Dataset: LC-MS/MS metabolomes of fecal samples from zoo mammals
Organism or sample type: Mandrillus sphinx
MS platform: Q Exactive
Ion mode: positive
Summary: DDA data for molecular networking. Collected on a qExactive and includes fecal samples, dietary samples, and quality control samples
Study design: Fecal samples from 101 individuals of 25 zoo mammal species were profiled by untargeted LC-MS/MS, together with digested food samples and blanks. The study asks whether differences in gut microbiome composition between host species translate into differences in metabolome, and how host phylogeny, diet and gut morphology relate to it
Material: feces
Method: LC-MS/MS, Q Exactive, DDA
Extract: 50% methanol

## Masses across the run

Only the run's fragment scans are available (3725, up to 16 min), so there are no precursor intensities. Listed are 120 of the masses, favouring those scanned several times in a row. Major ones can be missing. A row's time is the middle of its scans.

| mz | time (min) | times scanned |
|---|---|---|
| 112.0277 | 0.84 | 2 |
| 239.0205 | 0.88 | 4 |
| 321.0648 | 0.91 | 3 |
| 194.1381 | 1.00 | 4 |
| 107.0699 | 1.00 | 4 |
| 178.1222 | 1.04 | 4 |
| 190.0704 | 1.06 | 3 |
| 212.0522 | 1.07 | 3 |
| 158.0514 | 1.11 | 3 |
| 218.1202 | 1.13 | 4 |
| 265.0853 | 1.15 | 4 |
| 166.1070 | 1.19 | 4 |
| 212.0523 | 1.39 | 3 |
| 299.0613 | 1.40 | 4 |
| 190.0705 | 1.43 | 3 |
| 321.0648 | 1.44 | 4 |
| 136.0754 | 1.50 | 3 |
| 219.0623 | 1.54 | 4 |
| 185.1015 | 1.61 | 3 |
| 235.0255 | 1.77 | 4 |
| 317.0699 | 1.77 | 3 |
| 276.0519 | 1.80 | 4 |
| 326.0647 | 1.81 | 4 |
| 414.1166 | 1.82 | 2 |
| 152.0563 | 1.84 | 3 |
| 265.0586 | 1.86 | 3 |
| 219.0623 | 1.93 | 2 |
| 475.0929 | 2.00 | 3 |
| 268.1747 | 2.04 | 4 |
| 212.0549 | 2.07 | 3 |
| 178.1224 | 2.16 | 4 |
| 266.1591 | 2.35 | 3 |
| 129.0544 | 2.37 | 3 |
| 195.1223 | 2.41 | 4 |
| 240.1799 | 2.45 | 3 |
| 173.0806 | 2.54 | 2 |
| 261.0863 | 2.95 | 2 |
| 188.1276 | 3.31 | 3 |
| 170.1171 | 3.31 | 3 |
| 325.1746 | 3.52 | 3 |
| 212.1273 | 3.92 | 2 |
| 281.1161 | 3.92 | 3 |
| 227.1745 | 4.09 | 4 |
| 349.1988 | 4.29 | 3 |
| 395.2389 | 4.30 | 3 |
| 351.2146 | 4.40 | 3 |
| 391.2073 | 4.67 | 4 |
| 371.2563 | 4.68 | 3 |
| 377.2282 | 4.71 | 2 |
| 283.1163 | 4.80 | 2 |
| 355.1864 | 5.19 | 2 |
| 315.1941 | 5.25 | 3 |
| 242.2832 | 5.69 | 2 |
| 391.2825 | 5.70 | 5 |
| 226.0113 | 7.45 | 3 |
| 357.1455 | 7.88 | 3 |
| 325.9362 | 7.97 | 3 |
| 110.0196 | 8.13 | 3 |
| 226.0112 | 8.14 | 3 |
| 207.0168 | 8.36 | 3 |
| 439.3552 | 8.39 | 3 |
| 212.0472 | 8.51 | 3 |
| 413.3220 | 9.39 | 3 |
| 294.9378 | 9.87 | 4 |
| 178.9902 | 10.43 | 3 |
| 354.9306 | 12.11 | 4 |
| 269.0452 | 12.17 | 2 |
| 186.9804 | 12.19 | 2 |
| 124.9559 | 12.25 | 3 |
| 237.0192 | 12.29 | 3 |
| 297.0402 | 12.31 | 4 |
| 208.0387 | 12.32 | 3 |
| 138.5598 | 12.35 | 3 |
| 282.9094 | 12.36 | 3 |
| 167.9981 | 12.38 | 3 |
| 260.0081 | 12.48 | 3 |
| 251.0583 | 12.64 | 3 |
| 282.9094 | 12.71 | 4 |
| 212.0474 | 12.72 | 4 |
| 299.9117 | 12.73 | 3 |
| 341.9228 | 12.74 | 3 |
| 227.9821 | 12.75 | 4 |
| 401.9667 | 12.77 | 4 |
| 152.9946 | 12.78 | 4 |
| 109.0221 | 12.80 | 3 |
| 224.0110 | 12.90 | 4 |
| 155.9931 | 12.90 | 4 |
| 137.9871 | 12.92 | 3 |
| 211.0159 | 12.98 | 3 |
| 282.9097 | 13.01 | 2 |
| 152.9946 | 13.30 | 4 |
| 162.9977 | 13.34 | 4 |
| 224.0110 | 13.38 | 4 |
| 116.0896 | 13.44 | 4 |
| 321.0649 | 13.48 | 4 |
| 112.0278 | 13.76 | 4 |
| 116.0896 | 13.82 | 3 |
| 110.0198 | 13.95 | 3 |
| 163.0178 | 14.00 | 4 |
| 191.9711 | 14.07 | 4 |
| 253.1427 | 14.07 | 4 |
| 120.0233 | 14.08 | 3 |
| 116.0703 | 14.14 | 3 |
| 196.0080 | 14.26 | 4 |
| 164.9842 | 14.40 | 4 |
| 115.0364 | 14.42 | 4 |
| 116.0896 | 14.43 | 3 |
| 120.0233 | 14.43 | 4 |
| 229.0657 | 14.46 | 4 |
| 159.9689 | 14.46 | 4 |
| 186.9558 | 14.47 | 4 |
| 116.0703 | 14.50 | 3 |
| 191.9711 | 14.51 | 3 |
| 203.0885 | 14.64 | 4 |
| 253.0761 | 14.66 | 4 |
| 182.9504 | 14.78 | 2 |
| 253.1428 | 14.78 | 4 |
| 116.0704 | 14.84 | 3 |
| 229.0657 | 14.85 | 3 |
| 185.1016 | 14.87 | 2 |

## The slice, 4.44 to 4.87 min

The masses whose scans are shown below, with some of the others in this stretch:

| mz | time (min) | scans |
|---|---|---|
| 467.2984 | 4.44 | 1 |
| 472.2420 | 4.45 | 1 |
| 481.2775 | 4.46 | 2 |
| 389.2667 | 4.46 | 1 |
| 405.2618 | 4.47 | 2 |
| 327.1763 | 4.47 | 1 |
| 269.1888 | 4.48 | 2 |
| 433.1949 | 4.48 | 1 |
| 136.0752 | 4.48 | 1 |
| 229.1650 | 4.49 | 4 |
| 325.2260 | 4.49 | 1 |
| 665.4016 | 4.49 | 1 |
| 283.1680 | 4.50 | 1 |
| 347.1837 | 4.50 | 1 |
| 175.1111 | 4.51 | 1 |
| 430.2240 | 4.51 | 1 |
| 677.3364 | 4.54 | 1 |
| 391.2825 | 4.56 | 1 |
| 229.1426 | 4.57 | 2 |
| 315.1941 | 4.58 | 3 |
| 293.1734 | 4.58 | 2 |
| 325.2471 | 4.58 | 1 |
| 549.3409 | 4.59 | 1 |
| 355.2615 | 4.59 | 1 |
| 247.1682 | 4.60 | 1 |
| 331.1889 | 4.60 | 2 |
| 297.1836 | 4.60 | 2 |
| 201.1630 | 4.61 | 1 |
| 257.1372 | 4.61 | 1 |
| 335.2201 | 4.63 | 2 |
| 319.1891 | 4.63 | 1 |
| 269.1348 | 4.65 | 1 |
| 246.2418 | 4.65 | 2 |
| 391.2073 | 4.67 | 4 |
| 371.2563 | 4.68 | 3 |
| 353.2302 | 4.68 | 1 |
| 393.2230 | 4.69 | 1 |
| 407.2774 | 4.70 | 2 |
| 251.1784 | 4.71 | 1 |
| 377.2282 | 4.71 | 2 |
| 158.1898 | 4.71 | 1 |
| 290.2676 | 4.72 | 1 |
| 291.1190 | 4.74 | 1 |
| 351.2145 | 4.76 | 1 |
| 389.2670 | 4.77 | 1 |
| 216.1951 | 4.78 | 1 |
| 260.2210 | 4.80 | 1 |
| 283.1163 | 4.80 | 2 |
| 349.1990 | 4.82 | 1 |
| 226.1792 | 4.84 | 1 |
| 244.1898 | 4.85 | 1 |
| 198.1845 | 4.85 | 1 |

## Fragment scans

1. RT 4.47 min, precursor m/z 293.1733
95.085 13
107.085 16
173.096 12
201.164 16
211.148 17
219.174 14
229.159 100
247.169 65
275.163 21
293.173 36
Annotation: Likely formula C17H24O4 ([M+H]+, ion C17H25O4+).
Ranked candidates for C17H24O4 [M+H]+:
Aquilarabietic acid K, CC1(C(=O)O)CCCC2(C)C3CCC(=O)CC3C(=O)CC12 (40%)
CC1(C(=O)O)CCCC2(C)C1CCC13OC1C(=O)CCC23 (6%)
CC1(C(=O)O)CCCC2(C)C1CCC1=CC(=O)CCC12O (5%)
something else (49%)
Annotated peaks:
293.173 C17H25O4+ precursor
275.163 C17H23O3+
247.169 C16H23O2+
229.159 C16H21O+
219.174 C15H23O+
211.148 C16H19+
201.164 C15H21+
173.096 C12H13O+
107.085 C8H11+
95.085 C7H11+

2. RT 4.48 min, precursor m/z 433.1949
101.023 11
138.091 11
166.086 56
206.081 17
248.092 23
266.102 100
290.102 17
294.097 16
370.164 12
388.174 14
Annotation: Ion formula C22H29N2O7+; adduct and structure open.
Annotated peaks:
388.174 C21H26NO6+
370.164 C21H24NO5+
294.097 C14H16NO6+
290.102 C15H16NO5+
266.102 C13H16NO5+
248.092 C13H14NO4+
206.081 C11H12NO3+
166.086 C9H12NO2+
138.091 C8H12NO+
101.023 C4H5O3+

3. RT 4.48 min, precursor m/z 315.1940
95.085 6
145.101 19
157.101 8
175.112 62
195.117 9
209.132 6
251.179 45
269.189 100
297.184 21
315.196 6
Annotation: Ion formula C20H27O3+; adduct and structure open. Likely class: Prenol lipids.
Annotated peaks:
315.196 C20H27O3+ precursor
297.184 C20H25O2+
269.189 C19H25O+
251.179 C19H23+
209.132 C16H17+
195.117 C15H15+
175.112 C12H15O+
157.101 C12H13+
145.101 C11H13+
95.085 C7H11+

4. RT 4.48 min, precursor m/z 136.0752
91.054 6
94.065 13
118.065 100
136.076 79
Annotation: Ion formula C8H10NO+; adduct and structure open.
Annotated peaks:
136.076 C8H10NO+ precursor
118.065 C8H8N+
94.065 C6H8N+
91.054 C7H7+

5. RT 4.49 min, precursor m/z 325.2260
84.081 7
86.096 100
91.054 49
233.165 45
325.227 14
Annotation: Level 2: Denatonium | C21H29N2O | [M]+ | CC[N+](CC)(CC(=O)Nc1c(C)cccc1C)Cc1ccccc1.
Annotated peaks:
325.227 C21H29N2O+ precursor
233.165 C14H21N2O+
91.054 C7H7+ benzyl/tropylium
86.096 C5H12N+
84.081 C5H10N+

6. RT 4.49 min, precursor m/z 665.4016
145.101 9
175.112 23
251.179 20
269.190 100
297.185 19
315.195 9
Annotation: Ion formula C40H57O8+; adduct and structure open.
Annotated peaks:
315.195 C20H27O3+
297.185 C20H25O2+
269.190 C19H25O+
251.179 C19H23+
175.112 C12H15O+
145.101 C11H13+

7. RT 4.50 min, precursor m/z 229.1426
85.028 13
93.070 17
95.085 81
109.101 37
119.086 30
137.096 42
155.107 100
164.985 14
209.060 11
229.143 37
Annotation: Likely formula C12H20O4 ([M+H]+, ion C12H21O4+).
Annotated peaks:
229.143 C12H21O4+ precursor
155.107 C9H15O2+
137.096 C9H13O+
119.086 C9H11+
109.101 C8H13+
95.085 C7H11+
93.070 C7H9+
85.028 C4H5O2+

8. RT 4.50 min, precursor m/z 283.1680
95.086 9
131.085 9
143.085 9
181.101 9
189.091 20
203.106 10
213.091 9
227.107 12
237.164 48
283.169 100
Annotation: Ion formula C19H23O2+; adduct and structure open.
Annotated peaks:
283.169 C19H23O2+ precursor
237.164 C18H21+
227.107 C15H15O2+
213.091 C14H13O2+
203.106 C13H15O2+
189.091 C12H13O2+
181.101 C14H13+
143.085 C11H11+
131.085 C10H11+
95.086 C7H11+

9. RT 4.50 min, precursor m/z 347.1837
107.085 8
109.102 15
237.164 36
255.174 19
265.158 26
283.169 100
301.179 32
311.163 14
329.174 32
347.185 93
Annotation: Ion formula C20H27O5+; adduct and structure open.
Annotated peaks:
347.185 C20H27O5+ precursor
329.174 C20H25O4+
301.179 C19H25O3+
283.169 C19H23O2+
265.158 C19H21O+
255.174 C18H23O+
237.164 C18H21+
109.102 C8H13+
107.085 C8H11+

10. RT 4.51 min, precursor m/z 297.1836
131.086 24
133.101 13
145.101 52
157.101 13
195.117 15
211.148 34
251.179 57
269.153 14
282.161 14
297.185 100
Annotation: Ion formula C20H25O2+; adduct and structure open.
Annotated peaks:
297.185 C20H25O2+ precursor
282.161 C19H22O2+•
269.153 C18H21O2+
251.179 C19H23+
211.148 C16H19+
195.117 C15H15+
157.101 C12H13+
145.101 C11H13+
133.101 C10H13+
131.086 C10H11+

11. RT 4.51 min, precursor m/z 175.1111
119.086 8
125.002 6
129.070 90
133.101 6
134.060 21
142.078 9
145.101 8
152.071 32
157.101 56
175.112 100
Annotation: Ion formula C12H15O+; adduct and structure open.
Annotated peaks:
175.112 C12H15O+ precursor
157.101 C12H13+
145.101 C11H13+
133.101 C10H13+
129.070 C10H9+
119.086 C9H11+

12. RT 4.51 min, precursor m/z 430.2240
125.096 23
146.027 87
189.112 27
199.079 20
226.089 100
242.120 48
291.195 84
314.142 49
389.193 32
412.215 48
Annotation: Likely formula C21H35NO6S ([M+H]+, ion C21H36NO6S+).
Annotated peaks:
412.215 C21H34NO5S+
314.142 C15H24NO4S+
291.195 C18H27O3+
242.120 C12H20NO2S+
226.089 C11H16NO2S+
199.079 C10H15O2S+
189.112 C9H17O4+
146.027 C5H8NO2S+
125.096 C8H13O+

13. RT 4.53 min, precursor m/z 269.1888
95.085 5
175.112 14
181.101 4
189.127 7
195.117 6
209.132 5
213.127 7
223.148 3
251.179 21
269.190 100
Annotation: Ion formula C19H25O+; adduct and structure open.
Annotated peaks:
269.190 C19H25O+ precursor
251.179 C19H23+
223.148 C17H19+
213.127 C15H17O+
209.132 C16H17+
195.117 C15H15+
189.127 C13H17O+
181.101 C14H13+
175.112 C12H15O+
95.085 C7H11+

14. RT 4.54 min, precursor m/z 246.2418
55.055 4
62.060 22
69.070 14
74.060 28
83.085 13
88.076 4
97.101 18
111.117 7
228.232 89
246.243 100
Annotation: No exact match. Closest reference: N-(10-hydroxy-10-methylundecyl)acetamide, CC(=O)NCCCCCCCCCC(C)(C)O ([M+H]+ 244.2271), shifted by +2.0157 (+H2). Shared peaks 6, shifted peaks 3. Formula C14H31NO2, [M+H]+. The link is tentative.
Annotated peaks:
246.243 C14H32NO2+ precursor
228.232 C14H30NO+
111.117 C8H15+
97.101 C7H13+
83.085 C6H11+
74.060 C3H8NO+
69.070 C5H9+
62.060 C2H8NO+
55.055 C4H7+

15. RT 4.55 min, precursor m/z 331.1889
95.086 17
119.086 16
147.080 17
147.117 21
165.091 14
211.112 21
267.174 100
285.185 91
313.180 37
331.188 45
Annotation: Ion formula C20H27O4+; adduct and structure open.
Annotated peaks:
331.188 C20H27O4+ precursor
313.180 C20H25O3+
285.185 C19H25O2+
267.174 C19H23O+
211.112 C15H15O+
165.091 C10H13O2+
147.117 C11H15+
147.080 C10H11O+
119.086 C9H11+
95.086 C7H11+

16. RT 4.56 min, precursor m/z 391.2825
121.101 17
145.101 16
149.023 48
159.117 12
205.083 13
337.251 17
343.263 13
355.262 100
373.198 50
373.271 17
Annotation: Ion formula C24H39O4+; adduct and structure open.
Ranked candidates:
CC(CCC(=O)O)C1CCC2C3C(O)CC4CC(O)CCC4(CO)C3CCC12C as [M+H-H2O]+ (6%)
3beta,6beta-Dihydroxychol-4-en-24-oic Acid, CC(CCC(=O)O)C1CCC2C3CC(O)C4=CC(O)CCC4(C)C3CCC12C as [M+H]+ (4%)
3beta-Hydroxy-11-oxo-5beta-cholan-24-oic Acid, CC(CCC(=O)O)C1CCC2C3CCC4CC(O)CCC4(C)C3C(=O)CC12C as [M+H]+ (3%)
CC(CCC(=O)O)C1CCC2C3CCC4CC(O)CCC4(CO)C3CC(O)C12C as [M+H-H2O]+ (3%)
3alpha,11beta,12beta-Trihydroxy-5beta-cholan-24-oic Acid, CC(CCC(=O)O)C1CCC2C3CCC4CC(O)CCC4(C)C3C(O)C(O)C12C as [M+H-H2O]+ (3%)
something else (81%)
Annotated peaks:
355.262 C24H35O2+
343.263 C23H35O2+
159.117 C12H15+
149.023 C8H5O3+
145.101 C11H13+
121.101 C9H13+

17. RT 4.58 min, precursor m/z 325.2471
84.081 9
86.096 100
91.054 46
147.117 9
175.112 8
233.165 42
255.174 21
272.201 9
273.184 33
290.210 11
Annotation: Mass differences fit H2O + NH3 to 290.210. Small ions: 147.117 C11H15+, 91.054 C7H7+, 86.096 C5H12N+, 84.081 C5H10N+. Commonly read as 91.054 (benzyl or tropylium), 86.096 (leucine or isoleucine immonium), though other structures fit. Candidate ion formulas, none certain: C18H33N2O3+, score 0.10. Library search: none.

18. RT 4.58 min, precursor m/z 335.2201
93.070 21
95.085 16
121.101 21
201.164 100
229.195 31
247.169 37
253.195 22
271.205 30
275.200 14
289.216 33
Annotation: Likely formula C20H30O4 ([M+H]+, ion C20H31O4+).
Annotated peaks:
289.216 C19H29O2+
275.200 C18H27O2+
271.205 C19H27O+
253.195 C19H25+
247.169 C16H23O2+
229.195 C17H25+
201.164 C15H21+
121.101 C9H13+
95.085 C7H11+
93.070 C7H9+

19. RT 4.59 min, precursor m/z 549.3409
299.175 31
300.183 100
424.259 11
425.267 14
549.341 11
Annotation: Likely formula C32H44N4O4 ([M+H]+, ion C32H45N4O4+). Likely class: Tetrapyrroles and derivatives. This scan alone may not settle the call.
Annotated peaks:
549.341 C32H45N4O4+ precursor
425.267 C25H35N3O3+•
424.259 C25H34N3O3+
300.183 C18H24N2O2+•
299.175 C18H23N2O2+

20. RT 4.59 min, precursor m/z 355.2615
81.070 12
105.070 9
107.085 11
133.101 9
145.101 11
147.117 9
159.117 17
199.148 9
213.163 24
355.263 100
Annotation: Ion formula C24H35O2+; adduct and structure open.
Annotated peaks:
355.263 C24H35O2+ precursor
213.163 C16H21+
199.148 C15H19+
159.117 C12H15+
147.117 C11H15+
145.101 C11H13+
133.101 C10H13+
107.085 C8H11+
105.070 C8H9+
81.070 C6H9+

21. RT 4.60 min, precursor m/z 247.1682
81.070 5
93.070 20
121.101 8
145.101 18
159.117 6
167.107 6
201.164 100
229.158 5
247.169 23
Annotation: Ion formula C16H23O2+; adduct and structure open.
Annotated peaks:
247.169 C16H23O2+ precursor
229.158 C16H21O+
201.164 C15H21+
167.107 C10H15O2+
159.117 C12H15+
145.101 C11H13+
121.101 C9H13+
93.070 C7H9+
81.070 C6H9+

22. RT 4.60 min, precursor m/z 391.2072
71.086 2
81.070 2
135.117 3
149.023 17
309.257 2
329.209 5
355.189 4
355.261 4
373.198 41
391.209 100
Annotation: Likely formula C20H32O6 ([M+Na]+, ion C20H32NaO6+).
Annotated peaks:
391.209 C20H32NaO6+ precursor
373.198 C20H30NaO5+
329.209 C19H30NaO3+
149.023 C8H5O3+
135.117 C10H15+
81.070 C6H9+
71.086 C5H11+

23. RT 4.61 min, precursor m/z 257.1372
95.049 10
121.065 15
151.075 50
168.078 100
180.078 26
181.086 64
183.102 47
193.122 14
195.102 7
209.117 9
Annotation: Likely formula C13H20O5 ([M+H]+, ion C13H21O5+).
Annotated peaks:
209.117 C12H17O3+
195.102 C11H15O3+
193.122 C12H17O2+
183.102 C10H15O3+
181.086 C10H13O3+
180.078 C10H12O3+•
168.078 C9H12O3+•
151.075 C9H11O2+
121.065 C8H9O+
95.049 C6H7O+

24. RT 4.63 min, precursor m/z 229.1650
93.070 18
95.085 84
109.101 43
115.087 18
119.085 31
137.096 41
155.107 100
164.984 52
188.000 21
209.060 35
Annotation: Ion formula C10H21N4O2+; adduct and structure open. This scan alone may not settle the call.
Ranked candidates for C5H10N2O [2M+H]+:
N-Nitrosopiperidine (NPIP), O=NN1CCCCC1 (15%)
1,3-Dimethyl-2-imidazolidinone, CN1CCN(C)C1=O (6%)
something else (79%)
Annotated peaks:
115.087 C5H11N2O+
109.101 C8H13+
95.085 C7H11+
93.070 C7H9+

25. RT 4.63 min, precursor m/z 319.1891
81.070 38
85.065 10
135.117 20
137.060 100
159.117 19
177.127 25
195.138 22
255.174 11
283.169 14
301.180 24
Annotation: Ion formula C19H27O4+; adduct and structure open.
Annotated peaks:
301.180 C19H25O3+
283.169 C19H23O2+
255.174 C18H23O+
195.138 C12H19O2+
177.127 C12H17O+
159.117 C12H15+
137.060 C8H9O2+
135.117 C10H15+
85.065 C5H9O+
81.070 C6H9+

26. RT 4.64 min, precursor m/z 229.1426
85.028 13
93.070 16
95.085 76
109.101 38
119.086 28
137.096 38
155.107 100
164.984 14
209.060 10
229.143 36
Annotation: Likely formula C12H20O4 ([M+H]+, ion C12H21O4+).
Annotated peaks:
229.143 C12H21O4+ precursor
155.107 C9H15O2+
137.096 C9H13O+
119.086 C9H11+
109.101 C8H13+
95.085 C7H11+
93.070 C7H9+
85.028 C4H5O2+

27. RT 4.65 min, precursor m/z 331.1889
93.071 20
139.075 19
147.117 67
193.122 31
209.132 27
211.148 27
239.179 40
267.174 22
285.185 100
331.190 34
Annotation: Ion formula C20H27O4+; adduct and structure open.
Annotated peaks:
331.190 C20H27O4+ precursor
285.185 C19H25O2+
267.174 C19H23O+
239.179 C18H23+
211.148 C16H19+
209.132 C16H17+
193.122 C12H17O2+
147.117 C11H15+
139.075 C8H11O2+

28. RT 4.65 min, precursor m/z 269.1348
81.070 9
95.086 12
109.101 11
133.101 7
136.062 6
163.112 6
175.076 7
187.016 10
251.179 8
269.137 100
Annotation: Small ions: 136.062 C5H6N5+, 133.101 C10H13+, 109.101 C8H13+, 95.086 C7H11+, 81.070 C6H9+. Commonly read as 136.062 (protonated adenine), though other structures fit. Formula: undetermined. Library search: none.

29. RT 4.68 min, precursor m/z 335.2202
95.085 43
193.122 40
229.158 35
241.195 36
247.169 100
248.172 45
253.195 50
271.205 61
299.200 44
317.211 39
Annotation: Ion formula C20H31O4+; adduct and structure open.
Annotated peaks:
317.211 C20H29O3+
299.200 C20H27O2+
271.205 C19H27O+
253.195 C19H25+
247.169 C16H23O2+
241.195 C18H25+
229.158 C16H21O+
193.122 C12H17O2+
95.085 C7H11+

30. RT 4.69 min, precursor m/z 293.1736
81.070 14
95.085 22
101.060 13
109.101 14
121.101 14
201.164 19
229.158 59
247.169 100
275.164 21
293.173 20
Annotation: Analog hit: a known compound | CC(C(=O)O)=C1CCC2(C)CCC(O)C(C)C2C1=O | [M+H]+ | delta +26.0157 | +C2H2. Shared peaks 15, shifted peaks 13. Formula C17H24O4, [M+H]+. Likely change: C2H2 more (two carbons and a double bond). The link is tentative.
Annotated peaks:
293.173 C17H25O4+ precursor
275.164 C17H23O3+
247.169 C16H23O2+
229.158 C16H21O+
201.164 C15H21+
121.101 C9H13+
109.101 C8H13+
95.085 C7H11+
81.070 C6H9+

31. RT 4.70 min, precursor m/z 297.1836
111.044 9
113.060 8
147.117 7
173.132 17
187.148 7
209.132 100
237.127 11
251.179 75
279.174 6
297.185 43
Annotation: Ion formula C20H25O2+; adduct and structure open.
Annotated peaks:
297.185 C20H25O2+ precursor
279.174 C20H23O+
251.179 C19H23+
237.127 C17H17O+
209.132 C16H17+
187.148 C14H19+
173.132 C13H17+
147.117 C11H15+
113.060 C6H9O2+
111.044 C6H7O2+

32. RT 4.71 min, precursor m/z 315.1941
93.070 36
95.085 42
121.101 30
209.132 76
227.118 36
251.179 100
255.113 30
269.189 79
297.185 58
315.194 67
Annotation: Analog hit: 3,8,12,16-tetramethyl-7,18-dioxatricyclo[13.3.0.06,8]octadeca-2,11,15-trien-17-one | CC1=CCCC2(C)OC2CCC(C)=CC2OC(=O)C(C)=C2CC1 | [M+H]+ | delta -2.0157 | -H2. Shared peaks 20, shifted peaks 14. Likely C20H26O3, observed as [M+H]+. The formula is firmer than the structure.
Annotated peaks:
315.194 C20H27O3+ precursor
297.185 C20H25O2+
269.189 C19H25O+
251.179 C19H23+
209.132 C16H17+
121.101 C9H13+
95.085 C7H11+
93.070 C7H9+

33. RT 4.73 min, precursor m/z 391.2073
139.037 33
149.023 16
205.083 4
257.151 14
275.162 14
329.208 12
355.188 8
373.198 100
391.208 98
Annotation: Likely formula C20H32O6 ([M+Na]+, ion C20H32NaO6+). Likely class: Fatty Acyls.
Annotated peaks:
391.208 C20H32NaO6+ precursor
373.198 C20H30NaO5+
329.208 C19H30NaO3+
275.162 C15H24NaO3+
257.151 C15H22NaO2+
205.083 C10H14NaO3+
149.023 C8H5O3+
139.037 C5H8NaO3+

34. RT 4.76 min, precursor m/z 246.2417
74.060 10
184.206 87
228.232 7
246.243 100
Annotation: Likely formula C14H31NO2 ([M+H]+, ion C14H32NO2+).
Annotated peaks:
246.243 C14H32NO2+ precursor
228.232 C14H30NO+
184.206 C12H26N+
74.060 C3H8NO+

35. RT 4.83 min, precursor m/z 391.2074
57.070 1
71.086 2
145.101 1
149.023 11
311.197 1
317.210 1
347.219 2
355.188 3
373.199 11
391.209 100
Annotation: Likely formula C20H32O6 ([M+Na]+, ion C20H32NaO6+).
Annotated peaks:
391.209 C20H32NaO6+ precursor
373.199 C20H30NaO5+
347.219 C19H32NaO4+
317.210 C20H29O3+
311.197 C19H28NaO2+
149.023 C8H5O3+
145.101 C11H13+
71.086 C5H11+
57.070 C4H9+

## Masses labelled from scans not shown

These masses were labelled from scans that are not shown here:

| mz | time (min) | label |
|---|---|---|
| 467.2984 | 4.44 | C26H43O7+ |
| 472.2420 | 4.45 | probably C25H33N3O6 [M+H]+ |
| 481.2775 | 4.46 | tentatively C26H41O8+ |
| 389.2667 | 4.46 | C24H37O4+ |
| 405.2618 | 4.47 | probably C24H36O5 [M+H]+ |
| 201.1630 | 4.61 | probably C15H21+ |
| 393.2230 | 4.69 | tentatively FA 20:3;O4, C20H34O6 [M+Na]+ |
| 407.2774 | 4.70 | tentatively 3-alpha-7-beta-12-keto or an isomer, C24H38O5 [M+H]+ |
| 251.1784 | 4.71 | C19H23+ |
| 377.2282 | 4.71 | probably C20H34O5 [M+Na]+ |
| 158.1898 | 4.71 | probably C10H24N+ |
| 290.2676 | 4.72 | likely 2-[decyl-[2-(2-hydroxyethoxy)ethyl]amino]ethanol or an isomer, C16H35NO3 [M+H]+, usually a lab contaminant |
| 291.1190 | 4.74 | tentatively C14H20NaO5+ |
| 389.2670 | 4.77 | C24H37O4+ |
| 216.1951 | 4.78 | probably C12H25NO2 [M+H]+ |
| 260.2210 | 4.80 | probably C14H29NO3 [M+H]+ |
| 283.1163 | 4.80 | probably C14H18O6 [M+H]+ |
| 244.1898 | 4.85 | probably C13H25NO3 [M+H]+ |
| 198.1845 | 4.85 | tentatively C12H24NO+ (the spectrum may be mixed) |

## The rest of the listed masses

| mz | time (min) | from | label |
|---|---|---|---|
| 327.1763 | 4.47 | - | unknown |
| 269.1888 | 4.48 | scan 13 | C19H25O+ |
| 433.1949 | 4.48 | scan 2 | C22H29N2O7+ |
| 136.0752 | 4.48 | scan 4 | C8H10NO+ |
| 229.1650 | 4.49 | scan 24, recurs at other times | probably C10H21N4O2+ (perhaps background, or a peak's tail) |
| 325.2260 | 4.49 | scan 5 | putatively Denatonium, C21H29N2O [M]+, usually a lab contaminant |
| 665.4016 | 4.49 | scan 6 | C40H57O8+ |
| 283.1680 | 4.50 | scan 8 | C19H23O2+ |
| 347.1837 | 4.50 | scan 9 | C20H27O5+ |
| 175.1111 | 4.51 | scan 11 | C12H15O+ |
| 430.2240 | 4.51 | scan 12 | probably C21H35NO6S [M+H]+ |
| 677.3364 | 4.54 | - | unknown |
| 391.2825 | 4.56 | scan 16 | C24H39O4+ |
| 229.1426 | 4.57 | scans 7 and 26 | probably C12H20O4 [M+H]+ |
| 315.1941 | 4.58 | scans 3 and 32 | probably C20H26O3 [M+H]+ |
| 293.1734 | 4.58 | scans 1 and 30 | probably C17H24O4 [M+H]+ |
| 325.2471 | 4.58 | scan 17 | unknown |
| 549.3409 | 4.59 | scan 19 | probably C32H44N4O4 [M+H]+ |
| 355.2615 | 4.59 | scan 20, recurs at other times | C24H35O2+ (perhaps background, or a peak's tail) |
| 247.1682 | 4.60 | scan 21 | C16H23O2+ |
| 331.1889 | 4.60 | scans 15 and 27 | C20H27O4+ |
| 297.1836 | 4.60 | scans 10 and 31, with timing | probably [M+H-H2O]+ of the molecule that gives 315.1941 (C20H26O3) |
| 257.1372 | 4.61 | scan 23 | probably C13H20O5 [M+H]+ |
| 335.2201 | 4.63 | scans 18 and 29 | probably C20H30O4 [M+H]+ |
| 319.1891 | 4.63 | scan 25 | C19H27O4+ |
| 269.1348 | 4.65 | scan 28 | unknown |
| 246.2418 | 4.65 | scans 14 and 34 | probably C14H31NO2 [M+H]+ |
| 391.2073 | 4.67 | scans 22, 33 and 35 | probably C20H32O6 [M+Na]+ |
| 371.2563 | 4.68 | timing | probably [M+H-2H2O]+ of the molecule that gives 407.2774 (tentatively 3-alpha-7-beta-12-keto or an isomer) |
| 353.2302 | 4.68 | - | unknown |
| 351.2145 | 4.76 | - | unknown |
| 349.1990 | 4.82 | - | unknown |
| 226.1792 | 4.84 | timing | probably [M+H-H2O]+ of the molecule that gives 244.1898 (C13H25NO3) |

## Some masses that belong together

- At 4.58 min, 2 masses probably come from one molecule, C20H26O3: 315.1941 [M+H]+ and 297.1836 [M+H-H2O]+.
- At 4.70 min, 2 masses probably come from one molecule, tentatively 3-alpha-7-beta-12-keto or an isomer (C24H38O5): 407.2774 [M+H]+ and 371.2563 [M+H-2H2O]+.
- At 4.85 min, 2 masses probably come from one molecule, C13H25NO3: 244.1898 [M+H]+ and 226.1792 [M+H-H2O]+.